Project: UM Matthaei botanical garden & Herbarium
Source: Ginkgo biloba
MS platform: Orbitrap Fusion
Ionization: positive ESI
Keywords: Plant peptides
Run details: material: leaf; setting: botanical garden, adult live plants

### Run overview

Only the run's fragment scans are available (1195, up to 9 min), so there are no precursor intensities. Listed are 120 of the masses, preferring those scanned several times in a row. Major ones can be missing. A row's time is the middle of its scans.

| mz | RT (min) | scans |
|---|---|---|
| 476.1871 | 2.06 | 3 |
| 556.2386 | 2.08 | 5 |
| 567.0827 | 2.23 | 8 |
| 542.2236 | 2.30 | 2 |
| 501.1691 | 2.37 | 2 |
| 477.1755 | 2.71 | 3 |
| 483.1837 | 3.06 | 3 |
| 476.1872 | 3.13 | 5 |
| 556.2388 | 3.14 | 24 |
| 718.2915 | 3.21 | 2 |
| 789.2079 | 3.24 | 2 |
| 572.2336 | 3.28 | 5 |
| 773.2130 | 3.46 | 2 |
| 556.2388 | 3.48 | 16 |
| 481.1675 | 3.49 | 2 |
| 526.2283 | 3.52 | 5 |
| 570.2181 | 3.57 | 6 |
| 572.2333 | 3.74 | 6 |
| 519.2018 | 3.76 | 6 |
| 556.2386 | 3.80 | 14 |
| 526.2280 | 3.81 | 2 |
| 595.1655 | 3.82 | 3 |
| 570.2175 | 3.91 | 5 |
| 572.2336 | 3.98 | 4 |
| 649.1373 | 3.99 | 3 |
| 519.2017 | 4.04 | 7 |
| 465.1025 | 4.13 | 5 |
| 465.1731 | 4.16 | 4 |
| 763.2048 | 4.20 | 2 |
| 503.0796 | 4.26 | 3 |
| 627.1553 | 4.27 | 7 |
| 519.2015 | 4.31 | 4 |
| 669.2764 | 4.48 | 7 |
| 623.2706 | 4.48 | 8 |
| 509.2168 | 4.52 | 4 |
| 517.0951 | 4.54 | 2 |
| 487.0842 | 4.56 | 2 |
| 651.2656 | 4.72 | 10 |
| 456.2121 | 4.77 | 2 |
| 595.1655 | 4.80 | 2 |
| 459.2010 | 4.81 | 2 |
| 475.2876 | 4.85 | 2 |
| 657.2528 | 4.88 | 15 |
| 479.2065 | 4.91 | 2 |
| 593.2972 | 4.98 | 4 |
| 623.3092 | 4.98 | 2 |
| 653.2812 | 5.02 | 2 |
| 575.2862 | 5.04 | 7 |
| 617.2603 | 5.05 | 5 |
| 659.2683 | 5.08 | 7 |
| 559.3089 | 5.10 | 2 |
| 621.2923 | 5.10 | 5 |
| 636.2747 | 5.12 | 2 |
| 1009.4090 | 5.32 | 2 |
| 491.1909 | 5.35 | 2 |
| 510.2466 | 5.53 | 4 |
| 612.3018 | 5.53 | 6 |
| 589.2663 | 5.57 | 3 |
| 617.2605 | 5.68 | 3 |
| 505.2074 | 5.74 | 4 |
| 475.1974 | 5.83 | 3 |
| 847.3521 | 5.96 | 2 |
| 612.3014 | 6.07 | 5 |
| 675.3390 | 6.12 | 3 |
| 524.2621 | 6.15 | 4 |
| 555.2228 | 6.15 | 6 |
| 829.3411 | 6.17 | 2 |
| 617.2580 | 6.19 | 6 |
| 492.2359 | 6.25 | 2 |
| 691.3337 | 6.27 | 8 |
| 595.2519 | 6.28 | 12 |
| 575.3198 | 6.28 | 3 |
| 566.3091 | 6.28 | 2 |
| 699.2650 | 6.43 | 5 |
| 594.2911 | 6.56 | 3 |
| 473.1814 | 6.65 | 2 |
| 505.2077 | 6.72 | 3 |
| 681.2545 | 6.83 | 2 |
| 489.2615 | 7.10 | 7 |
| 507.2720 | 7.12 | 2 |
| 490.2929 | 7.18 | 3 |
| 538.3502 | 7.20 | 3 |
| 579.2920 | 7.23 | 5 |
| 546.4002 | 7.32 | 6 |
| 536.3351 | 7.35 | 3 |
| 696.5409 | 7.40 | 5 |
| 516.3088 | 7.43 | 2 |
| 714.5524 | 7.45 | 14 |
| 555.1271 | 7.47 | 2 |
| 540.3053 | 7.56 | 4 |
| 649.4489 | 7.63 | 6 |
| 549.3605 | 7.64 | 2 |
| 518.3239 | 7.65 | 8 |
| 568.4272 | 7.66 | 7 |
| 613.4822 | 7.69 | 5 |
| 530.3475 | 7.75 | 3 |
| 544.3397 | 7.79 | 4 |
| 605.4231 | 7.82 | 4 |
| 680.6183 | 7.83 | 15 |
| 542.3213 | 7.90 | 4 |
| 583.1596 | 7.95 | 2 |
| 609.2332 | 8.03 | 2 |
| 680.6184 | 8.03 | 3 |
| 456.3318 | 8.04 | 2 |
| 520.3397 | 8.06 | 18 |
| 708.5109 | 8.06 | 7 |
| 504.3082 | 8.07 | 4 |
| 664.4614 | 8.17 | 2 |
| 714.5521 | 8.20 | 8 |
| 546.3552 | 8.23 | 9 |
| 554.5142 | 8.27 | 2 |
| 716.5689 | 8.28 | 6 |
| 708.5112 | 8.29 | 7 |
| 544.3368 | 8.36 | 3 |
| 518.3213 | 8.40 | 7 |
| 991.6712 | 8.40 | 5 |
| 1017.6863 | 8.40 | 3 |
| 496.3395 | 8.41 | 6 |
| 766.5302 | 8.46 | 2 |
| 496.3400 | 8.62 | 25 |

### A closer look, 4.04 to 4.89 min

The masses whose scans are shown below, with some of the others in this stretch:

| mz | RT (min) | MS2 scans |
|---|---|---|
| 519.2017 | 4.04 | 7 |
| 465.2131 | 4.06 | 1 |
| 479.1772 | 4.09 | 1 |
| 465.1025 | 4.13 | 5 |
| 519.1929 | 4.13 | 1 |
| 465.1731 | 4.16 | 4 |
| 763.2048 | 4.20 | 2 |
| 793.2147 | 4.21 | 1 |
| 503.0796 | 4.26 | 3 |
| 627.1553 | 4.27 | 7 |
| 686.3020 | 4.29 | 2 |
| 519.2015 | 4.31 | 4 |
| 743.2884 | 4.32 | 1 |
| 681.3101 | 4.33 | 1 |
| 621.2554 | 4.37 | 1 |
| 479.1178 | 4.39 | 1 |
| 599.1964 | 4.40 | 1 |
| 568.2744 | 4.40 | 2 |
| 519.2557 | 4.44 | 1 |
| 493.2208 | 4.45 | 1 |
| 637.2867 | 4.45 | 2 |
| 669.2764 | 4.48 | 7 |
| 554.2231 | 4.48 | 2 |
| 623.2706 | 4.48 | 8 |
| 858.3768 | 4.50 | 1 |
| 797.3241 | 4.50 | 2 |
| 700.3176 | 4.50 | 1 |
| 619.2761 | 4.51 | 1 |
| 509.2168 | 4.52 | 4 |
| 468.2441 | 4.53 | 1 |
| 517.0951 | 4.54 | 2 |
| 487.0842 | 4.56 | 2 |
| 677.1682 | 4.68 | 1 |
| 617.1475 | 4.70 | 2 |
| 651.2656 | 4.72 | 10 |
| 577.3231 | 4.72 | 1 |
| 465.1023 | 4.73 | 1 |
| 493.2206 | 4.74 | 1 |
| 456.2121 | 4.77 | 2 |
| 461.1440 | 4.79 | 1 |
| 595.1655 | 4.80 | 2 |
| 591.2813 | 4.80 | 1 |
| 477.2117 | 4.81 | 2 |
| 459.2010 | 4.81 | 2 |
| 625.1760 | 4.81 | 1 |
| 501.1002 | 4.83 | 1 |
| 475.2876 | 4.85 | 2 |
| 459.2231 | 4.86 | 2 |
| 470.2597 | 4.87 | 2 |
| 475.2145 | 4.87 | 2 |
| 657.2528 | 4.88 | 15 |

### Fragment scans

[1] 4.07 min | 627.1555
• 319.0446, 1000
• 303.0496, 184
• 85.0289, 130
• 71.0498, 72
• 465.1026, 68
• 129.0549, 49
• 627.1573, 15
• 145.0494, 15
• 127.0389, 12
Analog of Sinocrassoside C1 (CC1OC(Oc2cc(O)c3c(=O)c(OC4OC(CO)C(O)C(O)C4O)c(-c4ccc(O)cc4)oc3c2O)C(O)C(O)C1O); mass difference +15.9949, +O. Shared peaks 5, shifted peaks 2. Formula C27H30O17, [M+H]+. Suggests an extra oxygen (hydroxylated or oxidized form). The formula is firmer than the structure.
Peaks:
m/z 627.1573 precursor
m/z 465.1026 C21H21O12+
m/z 319.0446 C15H11O8+
m/z 303.0496 C15H11O7+
m/z 145.0494 C6H9O4+
m/z 129.0549 C6H9O3+
m/z 127.0389 C6H7O3+
m/z 85.0289 C4H5O2+
m/z 71.0498 C4H7O+

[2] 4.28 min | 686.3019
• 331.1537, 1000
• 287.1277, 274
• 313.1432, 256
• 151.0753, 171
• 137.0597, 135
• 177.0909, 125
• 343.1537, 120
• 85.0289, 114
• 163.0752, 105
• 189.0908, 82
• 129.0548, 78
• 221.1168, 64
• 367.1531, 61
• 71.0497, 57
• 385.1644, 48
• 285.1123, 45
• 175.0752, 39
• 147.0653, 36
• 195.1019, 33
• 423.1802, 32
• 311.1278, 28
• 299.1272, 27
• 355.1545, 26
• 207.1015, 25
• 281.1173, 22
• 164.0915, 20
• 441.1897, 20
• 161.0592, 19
Likely formula C32H44O15 ([M+NH4]+, ion C32H48NO15+). Class: 2-arylbenzofuran flavonoids.
Structure candidates for C32H44O15 [M+NH4]+, most likely first:
COc1cc(C2Oc3c(OC)cc(CCCO)cc3C2COC2OC(COC3OC(C)C(O)C(O)C3O)C(O)C(O)C2O)ccc1O 0.11
COc1cc(C2Oc3c(OC)cc(CCCOC4OC(CO)C(O)C(O)C4O)cc3C2COC2OC(C)C(O)C(O)C2O)ccc1O 0.05
COc1cc(C2Oc3c(OC)cc(CCCO)cc3C2COC2OC(CO)C(O)C(O)C2O)ccc1OC1OC(C)C(O)C(O)C1O (in silico) 0.05
something else 0.79
Peaks:
m/z 385.1644 C22H25O6+
m/z 343.1537 C20H23O5+
m/z 331.1537 C19H23O5+
m/z 313.1432 C19H21O4+
m/z 287.1277 C17H19O4+
m/z 285.1123 C17H17O4+
m/z 221.1168 C13H17O3+
m/z 189.0908 C12H13O2+
m/z 177.0909 C11H13O2+
m/z 163.0752 C10H11O2+
m/z 151.0753 C9H11O2+
m/z 137.0597 C8H9O2+
m/z 129.0548 C6H9O3+
m/z 85.0289 C4H5O2+
m/z 71.0497 C4H7O+

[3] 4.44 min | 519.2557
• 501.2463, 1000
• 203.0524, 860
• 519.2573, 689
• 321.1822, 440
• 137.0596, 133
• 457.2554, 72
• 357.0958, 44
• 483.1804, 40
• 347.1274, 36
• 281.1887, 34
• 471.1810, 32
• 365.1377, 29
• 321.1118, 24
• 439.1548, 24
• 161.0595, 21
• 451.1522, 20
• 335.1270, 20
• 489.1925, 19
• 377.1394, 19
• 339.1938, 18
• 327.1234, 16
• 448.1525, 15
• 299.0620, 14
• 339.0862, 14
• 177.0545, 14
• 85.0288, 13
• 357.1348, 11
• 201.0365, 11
Likely formula C26H40O9 ([M+Na]+, ion C26H40NaO9+).
Peaks:
m/z 519.2573 precursor
m/z 501.2463 C26H38NaO8+
m/z 457.2554 C25H38NaO6+
m/z 321.1822 C20H26NaO2+
m/z 203.0524 C6H12NaO6+
m/z 137.0596 C8H9O2+

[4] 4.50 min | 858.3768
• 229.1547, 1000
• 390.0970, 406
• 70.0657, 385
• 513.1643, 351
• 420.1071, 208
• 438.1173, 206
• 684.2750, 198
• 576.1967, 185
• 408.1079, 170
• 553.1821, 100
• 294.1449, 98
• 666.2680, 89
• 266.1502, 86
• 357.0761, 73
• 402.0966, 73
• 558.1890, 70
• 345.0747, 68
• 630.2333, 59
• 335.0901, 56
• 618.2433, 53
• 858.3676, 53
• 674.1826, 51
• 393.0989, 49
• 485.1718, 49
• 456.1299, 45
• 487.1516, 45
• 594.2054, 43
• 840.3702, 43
Tentative composition C41H56N5O15+. Another ion of the same compound would help confirm this.
Peaks:
m/z 674.1826 C30H32N3O15+
m/z 594.2054 C25H32N5O12+
m/z 576.1967 C27H32N2O12+•
m/z 558.1890 C18H32N5O15+
m/z 553.1821 C28H29N2O10+
m/z 513.1643 C26H27NO10+•
m/z 420.1071 C21H16N4O6+•
m/z 408.1079 C22H18NO7+
m/z 390.0970 C22H16NO6+
m/z 357.0761 C22H13O5+
m/z 294.1449 C14H20N3O4+
m/z 266.1502 C13H20N3O3+
m/z 229.1547 C11H21N2O3+
m/z 70.0657 C4H8N+

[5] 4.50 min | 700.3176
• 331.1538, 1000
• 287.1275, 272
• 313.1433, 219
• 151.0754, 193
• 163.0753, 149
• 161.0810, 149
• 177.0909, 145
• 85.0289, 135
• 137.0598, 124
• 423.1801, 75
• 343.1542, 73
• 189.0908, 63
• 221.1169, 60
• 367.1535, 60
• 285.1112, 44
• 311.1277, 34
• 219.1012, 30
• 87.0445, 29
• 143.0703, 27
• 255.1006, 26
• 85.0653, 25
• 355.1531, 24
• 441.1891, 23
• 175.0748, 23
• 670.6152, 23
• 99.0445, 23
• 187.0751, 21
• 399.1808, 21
Likely formula C33H46O15 ([M+NH4]+, ion C33H50NO15+). Class: 2-arylbenzofuran flavonoids.
Peaks:
m/z 367.1535 C22H23O5+
m/z 343.1542 C20H23O5+
m/z 331.1538 C19H23O5+
m/z 313.1433 C19H21O4+
m/z 287.1275 C17H19O4+
m/z 221.1169 C13H17O3+
m/z 189.0908 C12H13O2+
m/z 177.0909 C11H13O2+
m/z 163.0753 C10H11O2+
m/z 161.0810 C7H13O4+
m/z 151.0754 C9H11O2+
m/z 137.0598 C8H9O2+
m/z 85.0289 C4H5O2+

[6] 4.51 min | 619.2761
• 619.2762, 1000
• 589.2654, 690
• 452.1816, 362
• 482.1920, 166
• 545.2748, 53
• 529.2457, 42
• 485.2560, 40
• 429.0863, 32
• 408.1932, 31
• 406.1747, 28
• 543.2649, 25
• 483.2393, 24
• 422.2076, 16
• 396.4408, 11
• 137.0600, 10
Likely formula C33H38N4O8 ([M+H]+, ion C33H39N4O8+).
Peaks:
m/z 619.2762 precursor
m/z 589.2654 C32H37N4O7+
m/z 529.2457 C30H33N4O5+
m/z 485.2560 C29H33N4O3+
m/z 482.1920 C25H28N3O7+
m/z 452.1816 C24H26N3O6+
m/z 408.1932 C23H26N3O4+

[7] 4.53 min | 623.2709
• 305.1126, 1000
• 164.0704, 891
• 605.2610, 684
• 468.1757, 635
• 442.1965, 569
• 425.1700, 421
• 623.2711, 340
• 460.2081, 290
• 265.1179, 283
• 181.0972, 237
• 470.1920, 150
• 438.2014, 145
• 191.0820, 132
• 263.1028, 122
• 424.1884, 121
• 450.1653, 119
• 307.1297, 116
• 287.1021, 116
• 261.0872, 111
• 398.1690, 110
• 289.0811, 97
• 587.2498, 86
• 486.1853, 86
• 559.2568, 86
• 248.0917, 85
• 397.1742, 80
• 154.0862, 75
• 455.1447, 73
Likely formula C32H38N4O9 ([M+H]+, ion C32H39N4O9+).
Peaks:
m/z 623.2711 precursor
m/z 605.2610 C32H37N4O8+
m/z 587.2498 C32H35N4O7+
m/z 559.2568 C31H35N4O6+
m/z 470.1920 C24H28N3O7+
m/z 460.2081 C23H30N3O7+
m/z 455.1447 C23H23N2O8+
m/z 450.1653 C21H26N2O9+•
m/z 442.1965 C20H30N2O9+•
m/z 438.2014 C21H30N2O8+•
m/z 398.1690 C18H26N2O8+•
m/z 307.1297 C15H19N2O5+
m/z 287.1021 C15H15N2O4+
m/z 265.1179 C13H17N2O4+
m/z 263.1028 C13H15N2O4+
m/z 261.0872 C13H13N2O4+
m/z 248.0917 C13H14NO4+
m/z 191.0820 C10H11N2O2+
m/z 181.0972 C9H13N2O2+
m/z 164.0704 C9H10NO2+
m/z 154.0862 C8H12NO2+

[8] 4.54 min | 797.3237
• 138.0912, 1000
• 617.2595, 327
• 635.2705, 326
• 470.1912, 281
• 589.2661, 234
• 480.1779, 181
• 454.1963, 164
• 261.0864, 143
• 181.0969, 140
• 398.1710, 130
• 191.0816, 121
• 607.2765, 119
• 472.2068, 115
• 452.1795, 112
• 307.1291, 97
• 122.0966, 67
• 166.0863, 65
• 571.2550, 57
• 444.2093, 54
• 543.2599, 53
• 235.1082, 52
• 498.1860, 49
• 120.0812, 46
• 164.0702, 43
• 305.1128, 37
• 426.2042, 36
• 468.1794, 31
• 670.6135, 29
Tentative composition C38H53O18+. Another ion of the same compound would help confirm this.

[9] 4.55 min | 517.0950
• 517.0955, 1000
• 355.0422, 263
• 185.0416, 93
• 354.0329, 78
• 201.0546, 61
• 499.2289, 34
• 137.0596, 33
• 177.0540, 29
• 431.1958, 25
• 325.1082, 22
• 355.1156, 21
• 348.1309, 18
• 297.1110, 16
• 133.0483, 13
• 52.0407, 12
[M+Na]+ of C22H22O13; a weak lead is Laricitrin 3-O-glucoside, COc1cc(-c2oc3cc(O)cc(O)c3c(=O)c2OC2OC(CO)C(O)C(O)C2O)cc(O)c1O or something close to it. Class: Flavonoids.
Structure candidates for C22H22O13 [M+Na]+, most likely first:
Laricitrin 3-O-glucoside, COc1cc(-c2oc3cc(O)cc(O)c3c(=O)c2OC2OC(CO)C(O)C(O)C2O)cc(O)c1O 0.10
COc1c(O)cc2oc(-c3ccc(O)c(O)c3)c(OC3OC(CO)C(O)C(O)C3O)c(=O)c2c1O 0.03
something else 0.87
Peaks:
m/z 517.0955 precursor
m/z 355.1156 C18H20NaO6+
m/z 355.0422 C16H12NaO8+
m/z 325.1082 C19H17O5+
m/z 297.1110 C16H18NaO4+
m/z 201.0546 C12H9O3+
m/z 185.0416 C6H10NaO5+
m/z 177.0540 C10H9O3+
m/z 137.0596 C8H9O2+

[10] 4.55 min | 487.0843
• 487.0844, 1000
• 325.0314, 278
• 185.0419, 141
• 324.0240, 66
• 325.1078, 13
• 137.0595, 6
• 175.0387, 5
[M+Na]+ of C21H20O12; a weak lead is Hyperoside, O=c1c(OC2OC(CO)C(O)C(O)C2O)c(-c2ccc(O)c(O)c2)oc2cc(O)cc(O)c12 or something close to it. Class: Flavonoids.
Peaks:
m/z 487.0844 precursor
m/z 325.1078 C19H17O5+
m/z 325.0314 C15H10NaO7+
m/z 324.0240 C15H9NaO7+•
m/z 185.0419 C6H10NaO5+

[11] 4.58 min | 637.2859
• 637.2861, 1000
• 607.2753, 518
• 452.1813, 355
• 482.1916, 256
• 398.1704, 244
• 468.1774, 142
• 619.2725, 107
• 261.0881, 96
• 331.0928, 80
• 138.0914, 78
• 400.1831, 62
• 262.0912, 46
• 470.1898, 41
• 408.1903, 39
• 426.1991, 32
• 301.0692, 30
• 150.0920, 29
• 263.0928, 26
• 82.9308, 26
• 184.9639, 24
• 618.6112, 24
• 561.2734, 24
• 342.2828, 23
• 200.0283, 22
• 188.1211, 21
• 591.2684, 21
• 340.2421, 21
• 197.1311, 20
Tentative composition C33H41N4O9+. Another ion of the same compound would help confirm this.
Peaks:
m/z 637.2861 precursor
m/z 482.1916 C25H28N3O7+
m/z 468.1774 C24H26N3O7+
m/z 452.1813 C24H26N3O6+
m/z 400.1831 C30H24O+•
m/z 398.1704 C21H24N3O5+
m/z 331.0928 C16H15N2O6+
m/z 261.0881 C13H13N2O4+
m/z 150.0920 C9H12NO+
m/z 138.0914 C8H12NO+

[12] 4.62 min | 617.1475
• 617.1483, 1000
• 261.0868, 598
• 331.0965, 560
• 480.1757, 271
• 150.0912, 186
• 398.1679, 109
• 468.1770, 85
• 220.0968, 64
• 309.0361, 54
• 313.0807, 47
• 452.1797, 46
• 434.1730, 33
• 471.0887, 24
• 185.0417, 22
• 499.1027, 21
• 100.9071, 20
Ion formula C27H30NaO15+; adduct and structure open.

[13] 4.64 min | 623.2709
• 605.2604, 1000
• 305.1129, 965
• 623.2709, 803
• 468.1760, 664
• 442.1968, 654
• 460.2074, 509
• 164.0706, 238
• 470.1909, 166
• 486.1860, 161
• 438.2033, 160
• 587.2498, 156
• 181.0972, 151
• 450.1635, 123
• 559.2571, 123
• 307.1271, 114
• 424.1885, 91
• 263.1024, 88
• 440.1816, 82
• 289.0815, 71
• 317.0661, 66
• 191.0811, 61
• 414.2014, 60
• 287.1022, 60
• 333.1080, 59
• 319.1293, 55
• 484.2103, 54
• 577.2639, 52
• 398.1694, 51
Likely formula C32H38N4O9 ([M+H]+, ion C32H39N4O9+).
Peaks:
m/z 623.2709 precursor
m/z 605.2604 C32H37N4O8+
m/z 587.2498 C32H35N4O7+
m/z 559.2571 C31H35N4O6+
m/z 468.1760 C24H26N3O7+
m/z 460.2074 C23H30N3O7+
m/z 450.1635 C21H26N2O9+•
m/z 442.1968 C23H28N3O6+
m/z 440.1816 C23H26N3O6+
m/z 438.2033 C24H28N3O5+
m/z 333.1080 C16H17N2O6+
m/z 319.1293 C16H19N2O5+
m/z 317.0661 C16H13O7+
m/z 305.1129 C15H17N2O5+
m/z 289.0815 C14H13N2O5+
m/z 287.1022 C15H15N2O4+
m/z 263.1024 C13H15N2O4+
m/z 191.0811 C10H11N2O2+
m/z 181.0972 C9H13N2O2+
m/z 164.0706 C9H10NO2+

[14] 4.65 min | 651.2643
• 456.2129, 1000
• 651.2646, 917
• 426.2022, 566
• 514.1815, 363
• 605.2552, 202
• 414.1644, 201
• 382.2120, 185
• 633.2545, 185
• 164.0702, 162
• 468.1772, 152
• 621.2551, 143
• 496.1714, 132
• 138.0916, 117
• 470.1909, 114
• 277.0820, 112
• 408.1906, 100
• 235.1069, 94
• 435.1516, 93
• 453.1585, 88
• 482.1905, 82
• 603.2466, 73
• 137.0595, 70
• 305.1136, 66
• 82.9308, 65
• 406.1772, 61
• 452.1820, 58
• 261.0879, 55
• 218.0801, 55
Tentative composition C33H39N4O10+. A better scan would help confirm this.
Peaks:
m/z 651.2646 precursor
m/z 621.2551 C32H37N4O9+
m/z 603.2466 C32H35N4O8+
m/z 514.1815 C25H28N3O9+
m/z 496.1714 C25H26N3O8+
m/z 470.1909 C21H30N2O10+•
m/z 468.1772 C24H26N3O7+
m/z 456.2129 C24H30N3O6+
m/z 452.1820 C24H26N3O6+
m/z 435.1516 C19H23N4O8+
m/z 426.2022 C23H28N3O5+
m/z 414.1644 C18H26N2O9+•
m/z 408.1906 C20H28N2O7+•
m/z 406.1772 C23H24N3O4+
m/z 382.2120 C22H28N3O3+
m/z 305.1136 C15H17N2O5+
m/z 277.0820 C13H13N2O5+
m/z 261.0879 C13H13N2O4+
m/z 164.0702 C9H10NO2+
m/z 138.0916 C8H12NO+
m/z 137.0595 C8H9O2+

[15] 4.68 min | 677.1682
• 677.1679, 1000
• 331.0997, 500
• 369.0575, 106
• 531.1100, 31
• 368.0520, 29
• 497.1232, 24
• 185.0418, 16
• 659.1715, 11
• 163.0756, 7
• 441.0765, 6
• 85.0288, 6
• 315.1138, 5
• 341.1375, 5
[M+Na]+ of C29H34O17; a weak lead is Monoxerutin, CC1OC(OCC2OC(Oc3c(-c4ccc(O)c(O)c4)oc4cc(OCCO)cc(O)c4c3=O)C(O)C(O)C2O)C(O)C(O)C1O or something close to it. Class: Flavonoids.
Structure candidates for C29H34O17 [M+Na]+, most likely first:
Monoxerutin, CC1OC(OCC2OC(Oc3c(-c4ccc(O)c(O)c4)oc4cc(OCCO)cc(O)c4c3=O)C(O)C(O)C2O)C(O)C(O)C1O 0.37
CC1OC(OCC2OC(Oc3c(-c4ccc(OCCO)c(O)c4)oc4cc(O)cc(O)c4c3=O)C(O)C(O)C2O)C(O)C(O)C1O 0.10
CC1OC(OCC2OC(Oc3c(-c4ccc(O)c(OCCO)c4)oc4cc(O)cc(O)c4c3=O)C(O)C(O)C2O)C(O)C(O)C1O 0.08
COc1cc(-c2oc3cc(O)cc(O)c3c(=O)c2OC2OC(COC3OC(C)C(O)C(O)C3O)C(O)C(O)C2O)cc(OC)c1O 0.07
something else 0.38
Peaks:
m/z 677.1679 precursor
m/z 369.0575 C17H14NaO8+
m/z 331.0997 C12H20NaO9+

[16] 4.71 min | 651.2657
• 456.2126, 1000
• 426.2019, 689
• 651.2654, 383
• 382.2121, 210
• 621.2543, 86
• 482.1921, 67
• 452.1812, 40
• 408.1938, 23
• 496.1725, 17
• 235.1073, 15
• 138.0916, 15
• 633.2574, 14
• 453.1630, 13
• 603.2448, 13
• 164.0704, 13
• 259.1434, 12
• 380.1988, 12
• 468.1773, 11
Tentative composition C33H39N4O10+. A better scan would help confirm this.
Peaks:
m/z 651.2654 precursor
m/z 482.1921 C25H28N3O7+
m/z 456.2126 C24H30N3O6+
m/z 452.1812 C24H26N3O6+
m/z 426.2019 C23H28N3O5+
m/z 382.2121 C22H28N3O3+

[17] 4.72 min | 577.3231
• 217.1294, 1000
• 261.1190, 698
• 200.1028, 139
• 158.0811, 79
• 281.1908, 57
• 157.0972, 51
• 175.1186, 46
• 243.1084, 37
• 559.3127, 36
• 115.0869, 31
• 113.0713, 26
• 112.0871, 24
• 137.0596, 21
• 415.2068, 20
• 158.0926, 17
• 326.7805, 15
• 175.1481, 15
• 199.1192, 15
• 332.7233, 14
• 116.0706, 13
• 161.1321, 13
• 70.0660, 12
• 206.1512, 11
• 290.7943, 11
By mass alone: 158.0811 C7H12NO3+, 157.0972 C7H13N2O2+. Ranked ion formulas (unconfirmed): C29H45N4O8+ 0.43.

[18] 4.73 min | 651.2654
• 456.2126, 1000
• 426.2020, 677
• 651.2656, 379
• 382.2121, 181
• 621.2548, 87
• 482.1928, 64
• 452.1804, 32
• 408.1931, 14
Tentative composition C33H39N4O10+. A better scan would help confirm this.
Peaks:
m/z 651.2656 precursor
m/z 621.2548 C32H37N4O9+
m/z 482.1928 C25H28N3O7+
m/z 456.2126 C24H30N3O6+
m/z 426.2020 C23H28N3O5+
m/z 382.2121 C22H28N3O3+

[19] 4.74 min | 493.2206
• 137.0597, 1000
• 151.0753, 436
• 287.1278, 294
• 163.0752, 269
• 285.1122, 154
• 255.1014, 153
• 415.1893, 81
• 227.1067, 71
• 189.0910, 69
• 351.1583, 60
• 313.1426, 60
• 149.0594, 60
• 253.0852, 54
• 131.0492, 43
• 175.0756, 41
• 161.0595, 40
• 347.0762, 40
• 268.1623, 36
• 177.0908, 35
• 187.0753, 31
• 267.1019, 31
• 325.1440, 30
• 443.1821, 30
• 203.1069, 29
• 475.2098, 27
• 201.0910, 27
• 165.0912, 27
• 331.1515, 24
Tentative composition C29H33O7+.
Peaks:
m/z 287.1278 C17H19O4+
m/z 285.1122 C17H17O4+
m/z 255.1014 C16H15O3+
m/z 227.1067 C15H15O2+
m/z 189.0910 C12H13O2+
m/z 175.0756 C11H11O2+
m/z 163.0752 C10H11O2+
m/z 161.0595 C10H9O2+
m/z 151.0753 C9H11O2+
m/z 149.0594 C9H9O2+
m/z 137.0597 C8H9O2+
m/z 131.0492 C9H7O+

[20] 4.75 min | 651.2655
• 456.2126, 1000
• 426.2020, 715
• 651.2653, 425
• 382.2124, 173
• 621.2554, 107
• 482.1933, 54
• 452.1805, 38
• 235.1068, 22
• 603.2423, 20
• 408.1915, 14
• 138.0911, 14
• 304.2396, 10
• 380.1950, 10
Tentative composition C33H39N4O10+. A better scan would help confirm this.
Peaks:
m/z 651.2653 precursor
m/z 621.2554 C32H37N4O9+
m/z 482.1933 C25H28N3O7+
m/z 456.2126 C24H30N3O6+
m/z 426.2020 C23H28N3O5+
m/z 382.2124 C22H28N3O3+

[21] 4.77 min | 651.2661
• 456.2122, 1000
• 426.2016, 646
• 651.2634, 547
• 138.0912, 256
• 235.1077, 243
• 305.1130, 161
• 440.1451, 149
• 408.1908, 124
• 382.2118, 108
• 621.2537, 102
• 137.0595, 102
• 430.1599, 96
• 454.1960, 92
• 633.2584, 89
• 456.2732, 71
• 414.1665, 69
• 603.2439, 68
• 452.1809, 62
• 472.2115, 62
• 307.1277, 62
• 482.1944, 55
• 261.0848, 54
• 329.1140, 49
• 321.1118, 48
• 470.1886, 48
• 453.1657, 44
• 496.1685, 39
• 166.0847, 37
Tentative composition C33H39N4O10+. A better scan would help confirm this.
Peaks:
m/z 651.2634 precursor
m/z 472.2115 C29H30NO5+
m/z 456.2122 C21H32N2O9+•
m/z 453.1657 C24H25N2O7+
m/z 440.1451 C22H22N3O7+
m/z 414.1665 C21H24N3O6+
m/z 408.1908 C20H28N2O7+•
m/z 329.1140 C17H17N2O5+
m/z 321.1118 C20H17O4+
m/z 305.1130 C15H17N2O5+
m/z 235.1077 C12H15N2O3+
m/z 138.0912 C8H12NO+
m/z 137.0595 C8H9O2+

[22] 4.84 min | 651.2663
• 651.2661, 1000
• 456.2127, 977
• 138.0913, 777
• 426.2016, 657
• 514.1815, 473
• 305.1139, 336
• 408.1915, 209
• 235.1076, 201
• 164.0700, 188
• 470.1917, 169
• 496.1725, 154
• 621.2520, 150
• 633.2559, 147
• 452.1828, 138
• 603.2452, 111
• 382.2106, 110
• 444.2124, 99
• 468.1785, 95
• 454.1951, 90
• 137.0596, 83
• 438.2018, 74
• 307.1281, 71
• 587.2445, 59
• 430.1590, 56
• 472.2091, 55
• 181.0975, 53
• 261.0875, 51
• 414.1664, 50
Tentative composition C33H39N4O10+. A better scan would help confirm this.
Peaks:
m/z 651.2661 precursor
m/z 633.2559 C33H37N4O9+
m/z 603.2452 C32H35N4O8+
m/z 514.1815 C25H28N3O9+
m/z 496.1725 C25H26N3O8+
m/z 472.2091 C24H30N3O7+
m/z 470.1917 C24H28N3O7+
m/z 456.2127 C24H30N3O6+
m/z 452.1828 C24H26N3O6+
m/z 444.2124 C23H30N3O6+
m/z 438.2018 C24H28N3O5+
m/z 426.2016 C20H30N2O8+•
m/z 414.1664 C21H24N3O6+
m/z 408.1915 C23H26N3O4+
m/z 382.2106 C19H30N2O6+•
m/z 305.1139 C15H17N2O5+
m/z 261.0875 C13H13N2O4+
m/z 235.1076 C12H15N2O3+
m/z 181.0975 C9H13N2O2+
m/z 164.0700 C9H10NO2+
m/z 138.0913 C8H12NO+
m/z 137.0596 C8H9O2+

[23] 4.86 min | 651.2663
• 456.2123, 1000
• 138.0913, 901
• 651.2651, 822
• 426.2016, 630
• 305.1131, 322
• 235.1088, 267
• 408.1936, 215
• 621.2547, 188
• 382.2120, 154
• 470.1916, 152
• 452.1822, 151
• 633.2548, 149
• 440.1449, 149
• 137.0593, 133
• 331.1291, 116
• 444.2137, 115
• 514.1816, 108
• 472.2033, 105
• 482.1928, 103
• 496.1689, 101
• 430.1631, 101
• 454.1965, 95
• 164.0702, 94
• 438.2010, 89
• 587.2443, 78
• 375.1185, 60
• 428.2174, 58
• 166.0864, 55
Tentative composition C33H39N4O10+. A better scan would help confirm this.
Peaks:
m/z 651.2651 precursor
m/z 633.2548 C33H37N4O9+
m/z 621.2547 C32H37N4O9+
m/z 514.1816 C25H28N3O9+
m/z 482.1928 C25H28N3O7+
m/z 472.2033 C31H26N3O2+
m/z 470.1916 C24H28N3O7+
m/z 456.2123 C24H30N3O6+
m/z 452.1822 C24H26N3O6+
m/z 444.2137 C23H30N3O6+
m/z 440.1449 C22H22N3O7+
m/z 428.2174 C23H30N3O5+
m/z 382.2120 C22H28N3O3+
m/z 375.1185 C18H19N2O7+
m/z 331.1291 C17H19N2O5+
m/z 305.1131 C15H17N2O5+
m/z 235.1088 C12H15N2O3+
m/z 166.0864 C9H12NO2+
m/z 164.0702 C9H10NO2+
m/z 138.0913 C8H12NO+
m/z 137.0593 C8H9O2+

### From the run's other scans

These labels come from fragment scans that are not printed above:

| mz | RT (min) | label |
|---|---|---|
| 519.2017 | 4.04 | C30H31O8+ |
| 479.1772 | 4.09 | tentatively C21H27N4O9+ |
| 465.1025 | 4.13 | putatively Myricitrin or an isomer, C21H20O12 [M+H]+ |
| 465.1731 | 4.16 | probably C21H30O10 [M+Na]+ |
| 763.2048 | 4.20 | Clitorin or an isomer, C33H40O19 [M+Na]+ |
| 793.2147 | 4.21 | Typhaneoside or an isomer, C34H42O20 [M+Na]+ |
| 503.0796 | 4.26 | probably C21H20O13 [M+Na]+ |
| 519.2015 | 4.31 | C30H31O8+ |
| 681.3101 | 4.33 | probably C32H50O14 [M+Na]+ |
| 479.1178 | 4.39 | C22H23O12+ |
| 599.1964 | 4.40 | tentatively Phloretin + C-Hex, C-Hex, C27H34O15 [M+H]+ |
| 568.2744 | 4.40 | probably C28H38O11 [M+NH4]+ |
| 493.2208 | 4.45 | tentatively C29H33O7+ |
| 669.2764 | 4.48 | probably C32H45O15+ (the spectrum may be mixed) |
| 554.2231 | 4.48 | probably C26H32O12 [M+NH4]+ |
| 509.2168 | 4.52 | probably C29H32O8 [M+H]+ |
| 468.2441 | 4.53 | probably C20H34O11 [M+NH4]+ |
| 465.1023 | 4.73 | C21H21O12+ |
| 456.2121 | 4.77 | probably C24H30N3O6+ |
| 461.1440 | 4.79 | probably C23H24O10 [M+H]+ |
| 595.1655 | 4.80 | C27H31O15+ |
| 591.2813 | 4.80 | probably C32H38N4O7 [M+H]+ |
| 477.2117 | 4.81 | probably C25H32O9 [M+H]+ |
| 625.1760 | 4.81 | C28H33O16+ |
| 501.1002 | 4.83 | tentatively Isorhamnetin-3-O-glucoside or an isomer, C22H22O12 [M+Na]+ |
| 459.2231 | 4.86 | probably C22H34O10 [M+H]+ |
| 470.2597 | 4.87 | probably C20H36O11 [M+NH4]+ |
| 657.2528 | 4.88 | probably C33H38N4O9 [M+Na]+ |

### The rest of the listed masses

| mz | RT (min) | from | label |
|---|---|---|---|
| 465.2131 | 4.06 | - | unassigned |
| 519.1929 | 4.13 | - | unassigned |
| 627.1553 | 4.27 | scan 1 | probably C27H30O17 [M+H]+ |
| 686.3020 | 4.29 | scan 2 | probably C32H44O15 [M+NH4]+ |
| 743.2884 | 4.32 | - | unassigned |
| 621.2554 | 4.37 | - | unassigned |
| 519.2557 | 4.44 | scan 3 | probably C26H40O9 [M+Na]+ |
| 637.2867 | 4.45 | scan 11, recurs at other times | tentatively C33H41N4O9+ (perhaps background, or a peak's tail) |
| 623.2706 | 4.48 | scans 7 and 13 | probably C32H38N4O9 [M+H]+ |
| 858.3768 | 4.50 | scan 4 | tentatively C41H56N5O15+ |
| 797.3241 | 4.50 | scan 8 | tentatively C38H53O18+ |
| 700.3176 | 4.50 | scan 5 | probably C33H46O15 [M+NH4]+ |
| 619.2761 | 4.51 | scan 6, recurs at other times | probably C33H38N4O8 [M+H]+ (perhaps background, or a peak's tail) |
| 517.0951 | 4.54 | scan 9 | tentatively Laricitrin 3-O-glucoside or an isomer, C22H22O13 [M+Na]+ |
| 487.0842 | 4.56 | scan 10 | tentatively Hyperoside or an isomer, C21H20O12 [M+Na]+ |
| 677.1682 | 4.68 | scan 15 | tentatively Monoxerutin or an isomer, C29H34O17 [M+Na]+ |
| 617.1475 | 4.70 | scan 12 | probably C27H30NaO15+ |
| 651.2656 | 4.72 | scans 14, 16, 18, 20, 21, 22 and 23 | tentatively C33H39N4O10+ |
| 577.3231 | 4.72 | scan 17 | unassigned |
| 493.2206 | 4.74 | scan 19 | tentatively C29H33O7+ |
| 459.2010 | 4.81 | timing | probably [M+H-H2O]+ of the molecule that gives 477.2117 (C25H32O9) |
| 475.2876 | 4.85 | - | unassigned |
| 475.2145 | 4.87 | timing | probably [M+Na]+ of the molecule that gives 470.2597 (C20H36O11) |

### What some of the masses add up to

- At 4.81 min, 2 masses probably come from one molecule, C25H32O9: 477.2117 [M+H]+ and 459.2010 [M+H-H2O]+.
- At 4.87 min, 2 masses probably come from one molecule, C20H36O11: 470.2597 [M+NH4]+ and 475.2145 [M+Na]+.